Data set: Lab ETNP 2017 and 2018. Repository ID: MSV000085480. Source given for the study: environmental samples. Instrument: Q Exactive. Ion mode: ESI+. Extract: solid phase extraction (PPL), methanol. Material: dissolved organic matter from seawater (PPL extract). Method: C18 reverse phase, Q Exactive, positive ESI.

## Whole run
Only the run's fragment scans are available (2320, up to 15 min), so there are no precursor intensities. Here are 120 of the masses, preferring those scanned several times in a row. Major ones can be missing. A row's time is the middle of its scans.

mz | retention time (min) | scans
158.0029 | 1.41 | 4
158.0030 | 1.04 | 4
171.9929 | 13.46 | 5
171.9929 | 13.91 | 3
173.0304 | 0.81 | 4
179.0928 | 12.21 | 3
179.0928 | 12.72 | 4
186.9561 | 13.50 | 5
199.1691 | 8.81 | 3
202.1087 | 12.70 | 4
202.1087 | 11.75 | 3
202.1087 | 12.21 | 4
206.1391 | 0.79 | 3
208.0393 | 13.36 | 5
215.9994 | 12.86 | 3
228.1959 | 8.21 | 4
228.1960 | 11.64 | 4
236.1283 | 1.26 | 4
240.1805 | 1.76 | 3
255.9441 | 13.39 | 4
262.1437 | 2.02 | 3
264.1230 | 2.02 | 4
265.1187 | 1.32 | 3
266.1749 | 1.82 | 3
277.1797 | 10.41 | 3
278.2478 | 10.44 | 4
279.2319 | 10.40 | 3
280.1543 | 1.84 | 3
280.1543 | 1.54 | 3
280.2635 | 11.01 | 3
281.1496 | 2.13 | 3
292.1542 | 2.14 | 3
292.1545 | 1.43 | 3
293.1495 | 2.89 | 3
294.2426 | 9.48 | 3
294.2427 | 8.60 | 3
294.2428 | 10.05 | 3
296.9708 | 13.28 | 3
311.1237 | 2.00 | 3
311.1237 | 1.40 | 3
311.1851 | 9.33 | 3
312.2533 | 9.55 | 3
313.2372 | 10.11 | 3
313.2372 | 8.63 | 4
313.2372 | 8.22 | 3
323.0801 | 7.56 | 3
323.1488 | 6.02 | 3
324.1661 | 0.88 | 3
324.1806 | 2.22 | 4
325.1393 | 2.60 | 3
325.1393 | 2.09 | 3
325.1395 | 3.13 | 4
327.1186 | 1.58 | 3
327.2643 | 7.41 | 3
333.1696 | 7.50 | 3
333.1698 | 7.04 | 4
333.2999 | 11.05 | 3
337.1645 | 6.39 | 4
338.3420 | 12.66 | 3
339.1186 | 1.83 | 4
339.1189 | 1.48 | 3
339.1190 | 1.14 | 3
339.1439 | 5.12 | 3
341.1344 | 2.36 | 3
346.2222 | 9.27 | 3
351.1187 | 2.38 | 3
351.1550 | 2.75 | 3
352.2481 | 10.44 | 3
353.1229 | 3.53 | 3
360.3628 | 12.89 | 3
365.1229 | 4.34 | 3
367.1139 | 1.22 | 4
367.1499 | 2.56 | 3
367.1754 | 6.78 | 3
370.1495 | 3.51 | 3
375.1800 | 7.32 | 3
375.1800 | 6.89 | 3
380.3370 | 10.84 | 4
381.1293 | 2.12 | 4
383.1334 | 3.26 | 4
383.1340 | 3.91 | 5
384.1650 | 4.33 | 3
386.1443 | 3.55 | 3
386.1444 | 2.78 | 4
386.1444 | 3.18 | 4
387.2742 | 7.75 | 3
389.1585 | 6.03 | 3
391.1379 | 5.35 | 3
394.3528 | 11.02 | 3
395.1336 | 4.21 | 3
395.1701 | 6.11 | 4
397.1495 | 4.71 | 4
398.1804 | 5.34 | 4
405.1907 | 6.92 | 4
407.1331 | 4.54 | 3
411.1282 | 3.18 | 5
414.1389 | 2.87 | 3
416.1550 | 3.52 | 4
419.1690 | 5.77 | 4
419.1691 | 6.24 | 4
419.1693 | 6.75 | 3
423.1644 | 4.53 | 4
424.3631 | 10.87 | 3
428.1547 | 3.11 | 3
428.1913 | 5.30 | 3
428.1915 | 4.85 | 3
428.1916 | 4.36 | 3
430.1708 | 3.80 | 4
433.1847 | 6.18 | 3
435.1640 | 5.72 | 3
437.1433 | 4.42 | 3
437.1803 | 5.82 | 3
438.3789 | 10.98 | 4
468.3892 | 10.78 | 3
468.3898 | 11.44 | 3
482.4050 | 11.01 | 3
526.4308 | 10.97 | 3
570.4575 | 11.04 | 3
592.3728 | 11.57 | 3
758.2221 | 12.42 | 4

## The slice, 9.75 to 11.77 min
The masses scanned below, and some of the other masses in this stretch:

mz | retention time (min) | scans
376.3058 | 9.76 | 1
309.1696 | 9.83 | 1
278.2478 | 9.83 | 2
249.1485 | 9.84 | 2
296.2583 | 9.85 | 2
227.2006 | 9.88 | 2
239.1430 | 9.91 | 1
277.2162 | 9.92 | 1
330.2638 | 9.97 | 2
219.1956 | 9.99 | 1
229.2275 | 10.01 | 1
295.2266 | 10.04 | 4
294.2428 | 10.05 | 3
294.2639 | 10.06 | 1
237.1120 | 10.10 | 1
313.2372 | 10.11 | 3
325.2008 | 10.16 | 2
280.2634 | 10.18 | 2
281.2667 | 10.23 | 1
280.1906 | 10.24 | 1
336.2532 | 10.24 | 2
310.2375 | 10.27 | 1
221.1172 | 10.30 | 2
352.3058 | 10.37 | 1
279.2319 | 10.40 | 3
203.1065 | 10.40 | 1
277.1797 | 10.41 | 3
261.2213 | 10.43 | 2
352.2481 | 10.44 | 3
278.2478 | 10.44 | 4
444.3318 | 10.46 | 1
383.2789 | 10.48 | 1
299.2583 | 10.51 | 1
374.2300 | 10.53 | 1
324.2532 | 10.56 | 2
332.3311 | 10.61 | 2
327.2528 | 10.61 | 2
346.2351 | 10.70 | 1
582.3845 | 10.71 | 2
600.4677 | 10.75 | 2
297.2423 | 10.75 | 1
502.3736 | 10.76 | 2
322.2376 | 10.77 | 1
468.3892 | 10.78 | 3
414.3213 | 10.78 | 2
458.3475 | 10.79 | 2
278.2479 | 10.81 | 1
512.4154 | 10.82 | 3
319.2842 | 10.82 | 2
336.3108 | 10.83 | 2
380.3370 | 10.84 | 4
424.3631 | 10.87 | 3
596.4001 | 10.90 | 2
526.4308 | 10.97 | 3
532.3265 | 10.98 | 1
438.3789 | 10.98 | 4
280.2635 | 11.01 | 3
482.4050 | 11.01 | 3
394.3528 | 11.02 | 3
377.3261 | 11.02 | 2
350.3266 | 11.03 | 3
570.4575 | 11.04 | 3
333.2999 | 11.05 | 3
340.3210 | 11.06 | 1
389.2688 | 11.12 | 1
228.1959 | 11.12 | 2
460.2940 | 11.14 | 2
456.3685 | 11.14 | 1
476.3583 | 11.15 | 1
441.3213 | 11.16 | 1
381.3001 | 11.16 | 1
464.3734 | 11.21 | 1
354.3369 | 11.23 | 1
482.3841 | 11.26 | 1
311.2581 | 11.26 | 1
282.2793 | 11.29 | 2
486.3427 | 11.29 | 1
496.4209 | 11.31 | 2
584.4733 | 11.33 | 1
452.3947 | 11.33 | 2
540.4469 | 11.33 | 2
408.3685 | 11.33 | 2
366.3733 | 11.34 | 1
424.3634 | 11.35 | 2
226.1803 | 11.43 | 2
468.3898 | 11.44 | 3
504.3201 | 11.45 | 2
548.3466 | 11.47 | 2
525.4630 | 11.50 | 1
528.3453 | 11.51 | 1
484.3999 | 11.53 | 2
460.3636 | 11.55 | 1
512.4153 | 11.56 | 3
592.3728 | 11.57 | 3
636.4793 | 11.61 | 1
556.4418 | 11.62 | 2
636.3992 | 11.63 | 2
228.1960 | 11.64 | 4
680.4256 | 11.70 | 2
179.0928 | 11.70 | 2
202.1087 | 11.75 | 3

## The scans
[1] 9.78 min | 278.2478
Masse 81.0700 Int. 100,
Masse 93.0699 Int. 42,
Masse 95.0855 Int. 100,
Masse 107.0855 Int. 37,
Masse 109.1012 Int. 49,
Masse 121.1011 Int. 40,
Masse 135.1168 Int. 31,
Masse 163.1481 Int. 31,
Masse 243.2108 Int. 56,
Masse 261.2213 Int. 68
The ion is C18H32NO+.

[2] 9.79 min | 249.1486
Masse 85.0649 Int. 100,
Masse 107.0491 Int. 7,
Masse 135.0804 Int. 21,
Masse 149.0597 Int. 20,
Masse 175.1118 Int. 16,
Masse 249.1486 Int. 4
The ion is C15H21O3+.

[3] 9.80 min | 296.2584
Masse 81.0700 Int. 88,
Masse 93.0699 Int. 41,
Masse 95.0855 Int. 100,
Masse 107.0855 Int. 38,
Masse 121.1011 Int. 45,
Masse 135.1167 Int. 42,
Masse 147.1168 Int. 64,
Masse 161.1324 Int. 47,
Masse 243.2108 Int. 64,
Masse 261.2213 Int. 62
The ion is C18H34NO2+.

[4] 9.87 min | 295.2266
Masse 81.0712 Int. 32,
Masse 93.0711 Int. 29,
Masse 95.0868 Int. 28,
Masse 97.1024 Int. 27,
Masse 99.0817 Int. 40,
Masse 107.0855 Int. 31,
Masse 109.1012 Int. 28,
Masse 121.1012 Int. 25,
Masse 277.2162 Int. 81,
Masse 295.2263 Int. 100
The ion is C18H31O3+.

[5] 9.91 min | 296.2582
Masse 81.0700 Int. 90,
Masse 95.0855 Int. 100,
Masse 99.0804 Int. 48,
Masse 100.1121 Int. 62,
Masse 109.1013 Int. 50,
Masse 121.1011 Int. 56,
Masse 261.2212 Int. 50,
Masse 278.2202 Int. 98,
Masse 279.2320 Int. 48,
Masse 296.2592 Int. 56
A weak lead: FA 18:2;O amide, C18H33NO2, [M+H]+.

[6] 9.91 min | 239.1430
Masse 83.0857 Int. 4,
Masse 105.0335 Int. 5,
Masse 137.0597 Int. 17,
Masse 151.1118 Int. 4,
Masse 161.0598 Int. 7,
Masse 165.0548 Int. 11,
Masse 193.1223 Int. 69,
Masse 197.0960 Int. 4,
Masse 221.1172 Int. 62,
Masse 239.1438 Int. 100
Tentative composition C17H19O+. A better scan would help confirm this. Much of the strong signal is not assigned to this ion.

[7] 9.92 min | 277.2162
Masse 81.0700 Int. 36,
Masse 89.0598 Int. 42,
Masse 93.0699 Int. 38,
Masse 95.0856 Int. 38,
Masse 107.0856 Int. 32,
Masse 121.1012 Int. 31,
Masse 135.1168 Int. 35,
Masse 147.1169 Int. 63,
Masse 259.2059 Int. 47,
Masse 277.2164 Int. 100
The ion is C18H29O2+.

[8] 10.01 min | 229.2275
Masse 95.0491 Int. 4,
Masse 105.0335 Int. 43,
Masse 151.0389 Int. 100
The ion is C13H29N2O+. A better scan would help confirm this.

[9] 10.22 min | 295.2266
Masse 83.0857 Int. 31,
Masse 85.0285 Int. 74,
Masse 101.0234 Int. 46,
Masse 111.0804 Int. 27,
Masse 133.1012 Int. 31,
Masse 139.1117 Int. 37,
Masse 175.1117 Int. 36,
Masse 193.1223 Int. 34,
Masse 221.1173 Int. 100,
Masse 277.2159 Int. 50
Ion C18H31O3+, likely [M+H]+ of C18H30O3; structure open. A better scan would help confirm this.

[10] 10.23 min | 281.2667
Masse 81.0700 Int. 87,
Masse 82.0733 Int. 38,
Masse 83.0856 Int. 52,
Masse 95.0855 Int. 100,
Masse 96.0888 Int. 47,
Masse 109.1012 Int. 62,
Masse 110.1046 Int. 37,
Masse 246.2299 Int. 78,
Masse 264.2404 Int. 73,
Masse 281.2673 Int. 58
A weak lead: FA 18:2 amide, C18H33NO, [M+H]+. The selected precursor is its M+1 isotope peak.

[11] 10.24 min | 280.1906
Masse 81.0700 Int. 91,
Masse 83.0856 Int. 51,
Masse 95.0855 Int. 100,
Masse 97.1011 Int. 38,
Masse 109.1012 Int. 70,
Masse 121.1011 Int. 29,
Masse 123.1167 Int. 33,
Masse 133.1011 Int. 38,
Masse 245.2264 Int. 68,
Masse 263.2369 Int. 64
Tentative composition C16H26NO3+.

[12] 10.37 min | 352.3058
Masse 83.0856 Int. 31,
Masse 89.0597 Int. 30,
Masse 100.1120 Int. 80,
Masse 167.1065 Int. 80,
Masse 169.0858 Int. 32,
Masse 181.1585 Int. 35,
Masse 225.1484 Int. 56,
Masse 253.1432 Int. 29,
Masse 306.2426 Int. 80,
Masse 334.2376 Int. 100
The ion is C18H42NO5+.

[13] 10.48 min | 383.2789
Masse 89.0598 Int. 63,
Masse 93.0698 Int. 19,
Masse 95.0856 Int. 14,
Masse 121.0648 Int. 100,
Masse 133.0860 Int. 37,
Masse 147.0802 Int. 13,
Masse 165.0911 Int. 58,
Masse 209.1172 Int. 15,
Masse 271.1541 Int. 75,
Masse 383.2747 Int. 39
Likely Triton X-45(n=4), CC(C)(C)CC(C)(C)c1ccc(OCCOCCOCCOCCO)cc1 (C22H38O5, [M+H]+). Class: Benzene and substituted derivatives.
Structure candidates for C22H38O5 [M+H]+, most likely first: Triton X-45(n=4), CC(C)(C)CC(C)(C)c1ccc(OCCOCCOCCOCCO)cc1 (0.74) | none of these (0.26)

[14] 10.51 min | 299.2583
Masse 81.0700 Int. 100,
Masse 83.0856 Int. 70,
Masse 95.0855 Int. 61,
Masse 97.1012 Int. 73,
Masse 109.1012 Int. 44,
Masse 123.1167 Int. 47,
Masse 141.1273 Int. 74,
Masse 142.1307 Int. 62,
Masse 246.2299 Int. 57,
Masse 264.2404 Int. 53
Tentative composition C18H35O3+.

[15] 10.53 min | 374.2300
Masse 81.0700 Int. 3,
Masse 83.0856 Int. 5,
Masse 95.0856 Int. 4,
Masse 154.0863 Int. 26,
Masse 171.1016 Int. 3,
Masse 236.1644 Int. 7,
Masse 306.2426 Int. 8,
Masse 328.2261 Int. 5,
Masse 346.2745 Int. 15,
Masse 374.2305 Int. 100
Tentative composition C20H33NNaO4+. This ion alone may not settle the call.

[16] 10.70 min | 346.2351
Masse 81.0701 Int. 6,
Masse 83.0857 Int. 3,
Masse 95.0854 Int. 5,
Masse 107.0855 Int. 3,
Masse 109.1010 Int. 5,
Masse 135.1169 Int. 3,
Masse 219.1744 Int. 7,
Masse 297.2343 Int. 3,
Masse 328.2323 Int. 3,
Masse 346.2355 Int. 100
Tentative composition C19H33NNaO3+. This ion alone may not settle the call.

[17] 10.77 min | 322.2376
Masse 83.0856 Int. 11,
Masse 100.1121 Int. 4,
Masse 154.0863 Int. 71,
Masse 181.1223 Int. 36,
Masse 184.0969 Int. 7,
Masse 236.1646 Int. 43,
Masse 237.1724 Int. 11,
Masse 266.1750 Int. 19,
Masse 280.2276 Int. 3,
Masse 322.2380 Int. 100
Ion C19H32NO3+, likely [M+H]+ of C19H31NO3; structure open.

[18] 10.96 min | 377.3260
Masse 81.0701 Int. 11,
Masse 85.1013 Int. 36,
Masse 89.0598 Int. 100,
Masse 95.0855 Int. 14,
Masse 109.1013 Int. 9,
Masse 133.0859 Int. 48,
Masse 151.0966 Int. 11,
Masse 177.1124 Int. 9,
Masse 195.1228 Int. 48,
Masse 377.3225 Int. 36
Tentatively 2-[2-[2-(2-tridecoxyethoxy)ethoxy]ethoxy]ethanol, CCCCCCCCCCCCCOCCOCCOCCOCCO or a related isomer (C21H44O5, [M+H]+).

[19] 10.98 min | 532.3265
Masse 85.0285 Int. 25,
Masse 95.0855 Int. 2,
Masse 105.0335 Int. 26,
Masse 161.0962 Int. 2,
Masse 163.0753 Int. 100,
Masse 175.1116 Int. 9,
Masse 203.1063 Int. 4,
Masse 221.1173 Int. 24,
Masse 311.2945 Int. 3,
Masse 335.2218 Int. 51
Ion C30H46NO7+, likely [M+NH4]+ of C30H42O7; structure open.

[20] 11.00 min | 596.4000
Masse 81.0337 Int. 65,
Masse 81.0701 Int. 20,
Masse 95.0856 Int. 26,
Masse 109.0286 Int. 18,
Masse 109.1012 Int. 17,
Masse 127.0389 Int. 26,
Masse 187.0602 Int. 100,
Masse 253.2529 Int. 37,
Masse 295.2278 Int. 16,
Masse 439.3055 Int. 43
Ion C29H58NO11+, likely [M+NH4]+ of C29H54O11; structure open. A better scan would help confirm this.

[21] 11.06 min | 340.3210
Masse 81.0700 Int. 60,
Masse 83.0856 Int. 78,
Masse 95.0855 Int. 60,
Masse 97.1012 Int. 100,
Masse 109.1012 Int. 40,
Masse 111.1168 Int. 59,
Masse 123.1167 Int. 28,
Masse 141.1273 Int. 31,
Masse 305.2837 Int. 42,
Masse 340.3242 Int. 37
The ion is C21H42NO2+.

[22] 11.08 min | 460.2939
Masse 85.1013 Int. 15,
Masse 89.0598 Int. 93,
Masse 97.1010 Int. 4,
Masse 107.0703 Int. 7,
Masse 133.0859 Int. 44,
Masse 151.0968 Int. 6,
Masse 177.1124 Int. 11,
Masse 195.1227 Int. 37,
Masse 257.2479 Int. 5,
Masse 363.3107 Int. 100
[M+NH4]+ of C20H42O8S; probably CCCCCCCCCCCCOCCOCCOCCOCCOS(=O)(=O)O or a near isomer.

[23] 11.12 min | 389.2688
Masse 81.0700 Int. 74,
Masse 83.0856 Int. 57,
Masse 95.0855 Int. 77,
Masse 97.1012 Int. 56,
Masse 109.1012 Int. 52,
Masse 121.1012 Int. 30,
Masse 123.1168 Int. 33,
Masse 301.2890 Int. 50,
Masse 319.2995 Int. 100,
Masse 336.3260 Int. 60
Ion C24H37O4+, likely [M+H]+ of C24H36O4; structure open.

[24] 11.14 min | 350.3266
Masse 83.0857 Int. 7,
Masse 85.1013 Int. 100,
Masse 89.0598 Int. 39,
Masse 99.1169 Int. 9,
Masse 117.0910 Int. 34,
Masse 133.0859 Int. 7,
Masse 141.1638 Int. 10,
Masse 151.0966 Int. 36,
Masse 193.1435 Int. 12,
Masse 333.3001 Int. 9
The ion is C19H44NO4+. Class: Organooxygen compounds.
Structure candidates for C19H40O4 [M+NH4]+, most likely first: 1-[1-(1-decoxypropan-2-yloxy)propan-2-yloxy]propan-2-ol, CCCCCCCCCCOCC(C)OCC(C)OCC(C)O (0.10) | none of these (0.90)

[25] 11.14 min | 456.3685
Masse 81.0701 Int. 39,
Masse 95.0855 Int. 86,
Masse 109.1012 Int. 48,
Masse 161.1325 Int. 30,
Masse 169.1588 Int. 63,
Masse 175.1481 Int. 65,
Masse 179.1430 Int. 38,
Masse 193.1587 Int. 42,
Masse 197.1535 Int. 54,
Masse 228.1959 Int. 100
Tentative composition C26H50NO5+.

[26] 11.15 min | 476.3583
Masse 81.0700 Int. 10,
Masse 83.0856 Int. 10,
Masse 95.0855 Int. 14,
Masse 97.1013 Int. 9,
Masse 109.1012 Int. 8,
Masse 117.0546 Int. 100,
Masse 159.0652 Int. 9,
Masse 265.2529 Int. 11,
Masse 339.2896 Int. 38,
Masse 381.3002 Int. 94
Ion C25H50NO7+, likely [M+NH4]+ of C25H46O7; structure open.
Structure candidates for C25H46O7 [M+NH4]+, most likely first: CCCCCCCCCCCCCCCC(CC(=O)OC(CO)COC(C)=O)OC(C)=O (0.09) | none of these (0.91)

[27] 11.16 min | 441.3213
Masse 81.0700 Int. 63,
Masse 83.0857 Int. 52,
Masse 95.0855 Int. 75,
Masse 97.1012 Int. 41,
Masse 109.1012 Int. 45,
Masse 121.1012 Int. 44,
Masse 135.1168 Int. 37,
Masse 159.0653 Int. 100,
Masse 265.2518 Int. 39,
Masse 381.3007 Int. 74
Appears at about the same time as scan 26, and the two masses fit one molecule, C25H46O7, as [M+NH4]+ there and [M+H-H2O]+ here. The ion is then C25H45O6+.

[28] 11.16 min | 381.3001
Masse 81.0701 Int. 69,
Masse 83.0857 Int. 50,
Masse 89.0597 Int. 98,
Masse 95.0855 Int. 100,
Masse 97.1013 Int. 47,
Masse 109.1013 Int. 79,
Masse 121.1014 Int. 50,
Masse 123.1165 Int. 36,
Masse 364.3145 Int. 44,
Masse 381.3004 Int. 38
The ion is C23H41O4+.

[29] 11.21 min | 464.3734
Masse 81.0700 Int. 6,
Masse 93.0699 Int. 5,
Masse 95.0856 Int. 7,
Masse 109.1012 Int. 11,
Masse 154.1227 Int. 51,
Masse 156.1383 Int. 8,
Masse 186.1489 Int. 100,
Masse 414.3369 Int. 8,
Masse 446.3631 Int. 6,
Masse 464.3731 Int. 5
Tentative composition C28H50NO4+.

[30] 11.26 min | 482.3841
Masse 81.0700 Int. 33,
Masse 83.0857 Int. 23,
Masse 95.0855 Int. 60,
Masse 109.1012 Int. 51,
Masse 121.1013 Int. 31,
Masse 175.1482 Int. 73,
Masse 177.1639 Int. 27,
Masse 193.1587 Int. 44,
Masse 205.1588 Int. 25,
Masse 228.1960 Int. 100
Tentative composition C28H52NO5+.

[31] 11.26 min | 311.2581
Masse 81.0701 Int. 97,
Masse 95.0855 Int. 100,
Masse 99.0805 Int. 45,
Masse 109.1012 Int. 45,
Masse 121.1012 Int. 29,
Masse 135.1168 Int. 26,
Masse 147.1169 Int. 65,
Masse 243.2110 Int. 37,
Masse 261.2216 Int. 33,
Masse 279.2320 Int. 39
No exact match. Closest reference: FA 18:2;O ([M+H]+ 297.2424), shifted by +14.0157 (+CH2). (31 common, 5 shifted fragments) Ion C19H35O3+, neutral C19H34O3. Suggests one more CH2 (methylated form or homolog). The scaffold is a hypothesis.

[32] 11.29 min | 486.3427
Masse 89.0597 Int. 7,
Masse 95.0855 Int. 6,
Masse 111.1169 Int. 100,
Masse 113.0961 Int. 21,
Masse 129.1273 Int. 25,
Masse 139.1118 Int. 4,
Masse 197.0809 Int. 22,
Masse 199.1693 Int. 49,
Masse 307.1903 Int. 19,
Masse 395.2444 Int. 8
Tentative formulas, best first: C26H48NO7+, score 0.67. Small ions: 129.1273 C8H17O+, 113.0961 C7H13O+, 111.1169 C8H15+, 95.0855 C7H11+, 89.0597 C4H9O2+.

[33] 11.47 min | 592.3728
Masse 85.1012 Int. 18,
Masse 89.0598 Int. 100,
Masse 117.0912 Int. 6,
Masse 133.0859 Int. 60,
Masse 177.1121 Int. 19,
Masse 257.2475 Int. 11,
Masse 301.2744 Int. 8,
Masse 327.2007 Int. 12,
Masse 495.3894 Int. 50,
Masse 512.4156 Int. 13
Tentatively CCCCCCCCCCCCOCCOCCOCCOCCOCCOCCOCCOS(=O)(=O)O or a related isomer (C26H54O11S, [M+NH4]+). Class: Organic sulfuric acids and derivatives.

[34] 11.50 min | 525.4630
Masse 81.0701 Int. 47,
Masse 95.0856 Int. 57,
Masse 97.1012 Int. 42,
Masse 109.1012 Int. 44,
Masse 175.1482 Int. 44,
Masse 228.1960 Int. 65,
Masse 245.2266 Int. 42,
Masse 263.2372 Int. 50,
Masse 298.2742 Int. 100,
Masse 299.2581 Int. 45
Tentative formulas, best first: C31H61N2O4+, score 0.64. Small ions: 109.1012 C8H13+, 97.1012 C7H13+, 95.0856 C7H11+, 81.0701 C6H9+.

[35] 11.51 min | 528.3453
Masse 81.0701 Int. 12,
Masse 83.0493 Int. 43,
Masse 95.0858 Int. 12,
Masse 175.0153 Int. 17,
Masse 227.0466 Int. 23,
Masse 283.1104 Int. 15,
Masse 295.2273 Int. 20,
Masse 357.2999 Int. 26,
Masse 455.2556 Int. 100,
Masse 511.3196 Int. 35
Ion C28H51NO6P+, likely [M+NH4]+ of C28H47O6P; structure open.

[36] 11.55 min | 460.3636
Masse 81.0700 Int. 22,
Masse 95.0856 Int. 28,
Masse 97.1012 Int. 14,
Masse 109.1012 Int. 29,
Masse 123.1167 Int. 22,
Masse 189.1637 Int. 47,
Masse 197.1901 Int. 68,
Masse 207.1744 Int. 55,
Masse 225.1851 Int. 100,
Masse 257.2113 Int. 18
Ion C25H50NO6+, likely [M+NH4]+ of C25H46O6; structure open.

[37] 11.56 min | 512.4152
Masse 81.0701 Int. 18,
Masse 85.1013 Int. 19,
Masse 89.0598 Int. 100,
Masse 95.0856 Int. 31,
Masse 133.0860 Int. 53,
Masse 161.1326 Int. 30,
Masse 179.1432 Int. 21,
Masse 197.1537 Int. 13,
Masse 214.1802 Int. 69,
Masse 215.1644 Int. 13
The ion is C26H58NO8+. Class: Organooxygen compounds. A better scan would help confirm this.

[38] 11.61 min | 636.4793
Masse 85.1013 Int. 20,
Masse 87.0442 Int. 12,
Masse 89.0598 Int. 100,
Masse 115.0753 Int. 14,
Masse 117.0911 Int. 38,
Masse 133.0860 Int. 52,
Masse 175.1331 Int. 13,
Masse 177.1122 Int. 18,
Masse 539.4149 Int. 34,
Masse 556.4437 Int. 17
Small ions: 133.0860 C6H13O3+, 117.0911 C6H13O2+, 115.0753 C6H11O2+, 89.0598 C4H9O2+, 85.1013 C6H13+.

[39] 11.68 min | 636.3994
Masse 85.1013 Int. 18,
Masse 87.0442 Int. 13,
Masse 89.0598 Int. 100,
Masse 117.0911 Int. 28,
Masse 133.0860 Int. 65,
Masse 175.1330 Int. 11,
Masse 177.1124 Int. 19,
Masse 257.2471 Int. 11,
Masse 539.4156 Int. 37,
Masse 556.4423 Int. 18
[M+NH4]+ of C28H58O12S; probably CCCCCCCCCCCCOCCOCCOCCOCCOCCOCCOCCOCCOS(=O)(=O)O or a near isomer.

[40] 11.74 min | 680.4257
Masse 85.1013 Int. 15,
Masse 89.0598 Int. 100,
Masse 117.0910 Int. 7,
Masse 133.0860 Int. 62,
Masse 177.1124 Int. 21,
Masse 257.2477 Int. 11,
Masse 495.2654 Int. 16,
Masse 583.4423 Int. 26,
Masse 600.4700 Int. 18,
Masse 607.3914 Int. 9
Tentatively CCCCCCCCCCCCOCCOCCOCCOCCOCCOCCOCCOCCOCCOS(=O)(=O)O or a related isomer (C30H62O13S, [M+NH4]+). Class: Organic sulfuric acids and derivatives.

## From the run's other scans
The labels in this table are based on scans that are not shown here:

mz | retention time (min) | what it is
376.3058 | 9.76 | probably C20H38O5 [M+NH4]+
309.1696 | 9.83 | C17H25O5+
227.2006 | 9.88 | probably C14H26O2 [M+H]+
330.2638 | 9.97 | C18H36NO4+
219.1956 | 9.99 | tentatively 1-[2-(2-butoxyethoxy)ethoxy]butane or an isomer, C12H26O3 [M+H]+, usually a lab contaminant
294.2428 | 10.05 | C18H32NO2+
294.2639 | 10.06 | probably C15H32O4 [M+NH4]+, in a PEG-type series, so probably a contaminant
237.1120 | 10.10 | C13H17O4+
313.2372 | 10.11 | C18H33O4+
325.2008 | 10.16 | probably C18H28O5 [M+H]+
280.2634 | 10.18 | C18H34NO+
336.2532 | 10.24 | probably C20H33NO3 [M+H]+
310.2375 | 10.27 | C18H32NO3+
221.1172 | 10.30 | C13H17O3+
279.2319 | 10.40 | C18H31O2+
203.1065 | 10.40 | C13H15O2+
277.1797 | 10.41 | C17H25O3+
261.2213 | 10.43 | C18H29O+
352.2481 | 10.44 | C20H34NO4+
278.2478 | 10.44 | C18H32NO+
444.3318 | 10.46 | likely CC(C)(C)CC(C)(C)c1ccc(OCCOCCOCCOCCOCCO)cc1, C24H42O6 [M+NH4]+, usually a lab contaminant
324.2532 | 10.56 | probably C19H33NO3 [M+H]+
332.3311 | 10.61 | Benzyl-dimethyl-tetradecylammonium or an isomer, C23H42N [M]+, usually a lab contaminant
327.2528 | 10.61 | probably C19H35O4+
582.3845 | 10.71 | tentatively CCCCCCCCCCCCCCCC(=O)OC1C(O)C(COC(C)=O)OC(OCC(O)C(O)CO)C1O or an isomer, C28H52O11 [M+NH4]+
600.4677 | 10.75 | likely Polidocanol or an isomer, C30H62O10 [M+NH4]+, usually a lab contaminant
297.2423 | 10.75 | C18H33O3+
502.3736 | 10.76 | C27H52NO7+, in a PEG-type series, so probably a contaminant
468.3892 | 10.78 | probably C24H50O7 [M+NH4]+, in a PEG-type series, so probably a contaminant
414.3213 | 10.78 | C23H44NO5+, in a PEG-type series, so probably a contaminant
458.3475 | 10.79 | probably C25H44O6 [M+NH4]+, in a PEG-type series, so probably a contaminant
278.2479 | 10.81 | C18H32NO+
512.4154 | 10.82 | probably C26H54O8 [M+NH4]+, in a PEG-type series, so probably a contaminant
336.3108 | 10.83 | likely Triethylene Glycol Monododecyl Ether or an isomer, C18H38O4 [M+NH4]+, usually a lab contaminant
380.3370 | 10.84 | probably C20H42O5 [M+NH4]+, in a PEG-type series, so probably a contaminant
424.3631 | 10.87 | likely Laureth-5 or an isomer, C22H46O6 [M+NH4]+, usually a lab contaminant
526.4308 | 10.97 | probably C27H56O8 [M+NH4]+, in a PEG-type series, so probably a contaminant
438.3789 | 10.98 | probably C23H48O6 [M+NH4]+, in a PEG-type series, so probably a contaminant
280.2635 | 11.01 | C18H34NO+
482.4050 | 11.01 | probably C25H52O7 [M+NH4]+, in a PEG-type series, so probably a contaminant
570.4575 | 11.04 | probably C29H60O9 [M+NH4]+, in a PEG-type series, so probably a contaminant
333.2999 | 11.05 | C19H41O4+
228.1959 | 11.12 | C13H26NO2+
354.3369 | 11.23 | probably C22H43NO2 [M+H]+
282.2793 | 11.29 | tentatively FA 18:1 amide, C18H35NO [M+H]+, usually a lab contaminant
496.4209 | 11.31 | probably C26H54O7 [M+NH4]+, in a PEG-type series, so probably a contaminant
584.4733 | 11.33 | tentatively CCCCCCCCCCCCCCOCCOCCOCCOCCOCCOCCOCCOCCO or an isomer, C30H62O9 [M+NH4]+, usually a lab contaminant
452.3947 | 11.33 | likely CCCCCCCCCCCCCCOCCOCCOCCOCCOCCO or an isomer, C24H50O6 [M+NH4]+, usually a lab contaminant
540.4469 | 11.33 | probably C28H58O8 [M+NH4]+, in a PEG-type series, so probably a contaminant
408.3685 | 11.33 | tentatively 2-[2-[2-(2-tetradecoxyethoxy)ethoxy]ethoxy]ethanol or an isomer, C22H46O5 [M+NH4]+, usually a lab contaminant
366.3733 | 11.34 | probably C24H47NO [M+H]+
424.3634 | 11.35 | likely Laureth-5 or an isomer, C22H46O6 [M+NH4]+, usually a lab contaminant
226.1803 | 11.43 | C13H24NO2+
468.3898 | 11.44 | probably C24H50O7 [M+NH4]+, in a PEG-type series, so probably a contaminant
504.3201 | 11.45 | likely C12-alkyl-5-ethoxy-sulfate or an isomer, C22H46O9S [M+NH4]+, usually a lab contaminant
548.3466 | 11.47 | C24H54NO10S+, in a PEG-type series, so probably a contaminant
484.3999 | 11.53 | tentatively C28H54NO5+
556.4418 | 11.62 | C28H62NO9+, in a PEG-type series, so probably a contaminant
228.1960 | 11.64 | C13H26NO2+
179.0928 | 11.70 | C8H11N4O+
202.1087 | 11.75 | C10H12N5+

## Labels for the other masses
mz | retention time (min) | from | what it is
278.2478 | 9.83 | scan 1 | C18H32NO+
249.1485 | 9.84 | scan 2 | C15H21O3+
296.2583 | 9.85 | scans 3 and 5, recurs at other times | tentatively FA 18:2;O amide, C18H33NO2 [M+H]+ (perhaps background, or a peak's tail)
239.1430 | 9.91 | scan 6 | tentatively C17H19O+ (the spectrum may be mixed)
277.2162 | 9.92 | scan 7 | C18H29O2+
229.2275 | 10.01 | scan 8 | probably C13H29N2O+
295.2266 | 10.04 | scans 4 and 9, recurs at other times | probably C18H30O3 [M+H]+ (perhaps background, or a peak's tail)
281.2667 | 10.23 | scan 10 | perhaps an isotope peak of C18H34NO+
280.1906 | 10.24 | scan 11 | tentatively C16H26NO3+
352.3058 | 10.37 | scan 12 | probably C18H42NO5+
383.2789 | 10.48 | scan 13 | likely Triton X-45(n=4), C22H38O5 [M+H]+, usually a lab contaminant
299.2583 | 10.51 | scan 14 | tentatively C18H35O3+
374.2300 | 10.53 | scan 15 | tentatively C20H33NNaO4+
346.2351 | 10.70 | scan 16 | tentatively C19H33NNaO3+
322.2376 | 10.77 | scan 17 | probably C19H31NO3 [M+H]+
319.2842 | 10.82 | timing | probably [M+H]+ of the molecule that gives 336.3108 (likely Triethylene Glycol Monododecyl Ether or an isomer), usually a lab contaminant
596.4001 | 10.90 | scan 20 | probably C29H54O11 [M+NH4]+
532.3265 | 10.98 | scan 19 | probably C30H42O7 [M+NH4]+
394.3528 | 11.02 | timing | probably [M+NH4]+ of the molecule that gives 377.3261 (C21H44O5), usually a lab contaminant
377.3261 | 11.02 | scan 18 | tentatively 2-[2-[2-(2-tridecoxyethoxy)ethoxy]ethoxy]ethanol or an isomer, C21H44O5 [M+H]+, usually a lab contaminant
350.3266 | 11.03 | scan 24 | C19H44NO4+, in a PEG-type series, so probably a contaminant
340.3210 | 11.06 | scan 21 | C21H42NO2+
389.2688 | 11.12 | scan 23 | probably C24H36O4 [M+H]+
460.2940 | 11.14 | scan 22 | likely CCCCCCCCCCCCOCCOCCOCCOCCOS(=O)(=O)O or an isomer, C20H42O8S [M+NH4]+, usually a lab contaminant
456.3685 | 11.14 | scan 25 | tentatively C26H50NO5+
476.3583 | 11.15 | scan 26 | probably C25H46O7 [M+NH4]+
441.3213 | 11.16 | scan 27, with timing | probably [M+H-H2O]+ of the molecule that gives 476.3583 (C25H46O7)
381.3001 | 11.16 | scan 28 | C23H41O4+
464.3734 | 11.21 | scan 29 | tentatively C28H50NO4+
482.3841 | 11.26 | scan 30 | tentatively C28H52NO5+
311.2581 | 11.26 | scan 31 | probably C19H34O3 [M+H]+
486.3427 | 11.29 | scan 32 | unassigned
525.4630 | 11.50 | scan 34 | unassigned
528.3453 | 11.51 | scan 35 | probably C28H47O6P [M+NH4]+
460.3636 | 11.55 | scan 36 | probably C25H46O6 [M+NH4]+
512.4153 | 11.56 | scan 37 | probably C26H58NO8+, in a PEG-type series, so probably a contaminant
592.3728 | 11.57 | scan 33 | tentatively CCCCCCCCCCCCOCCOCCOCCOCCOCCOCCOCCOS(=O)(=O)O or an isomer, C26H54O11S [M+NH4]+, usually a lab contaminant
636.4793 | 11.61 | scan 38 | unassigned
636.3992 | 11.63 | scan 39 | likely CCCCCCCCCCCCOCCOCCOCCOCCOCCOCCOCCOCCOS(=O)(=O)O or an isomer, C28H58O12S [M+NH4]+, usually a lab contaminant
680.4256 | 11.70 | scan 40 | tentatively CCCCCCCCCCCCOCCOCCOCCOCCOCCOCCOCCOCCOCCOS(=O)(=O)O or an isomer, C30H62O13S [M+NH4]+, usually a lab contaminant

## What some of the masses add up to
- At 10.83 min, 2 masses probably come from one molecule, likely Triethylene Glycol Monododecyl Ether or an isomer (C18H38O4), usually a lab contaminant: 336.3108 [M+NH4]+ and 319.2842 [M+H]+.
- At 11.02 min, 2 masses probably come from one molecule, tentatively 2-[2-[2-(2-tridecoxyethoxy)ethoxy]ethoxy]ethanol or an isomer (C21H44O5), usually a lab contaminant: 377.3261 [M+H]+ and 394.3528 [M+NH4]+.
- At 11.15 min, 2 masses probably come from one molecule, C25H46O7: 476.3583 [M+NH4]+ and 441.3213 [M+H-H2O]+.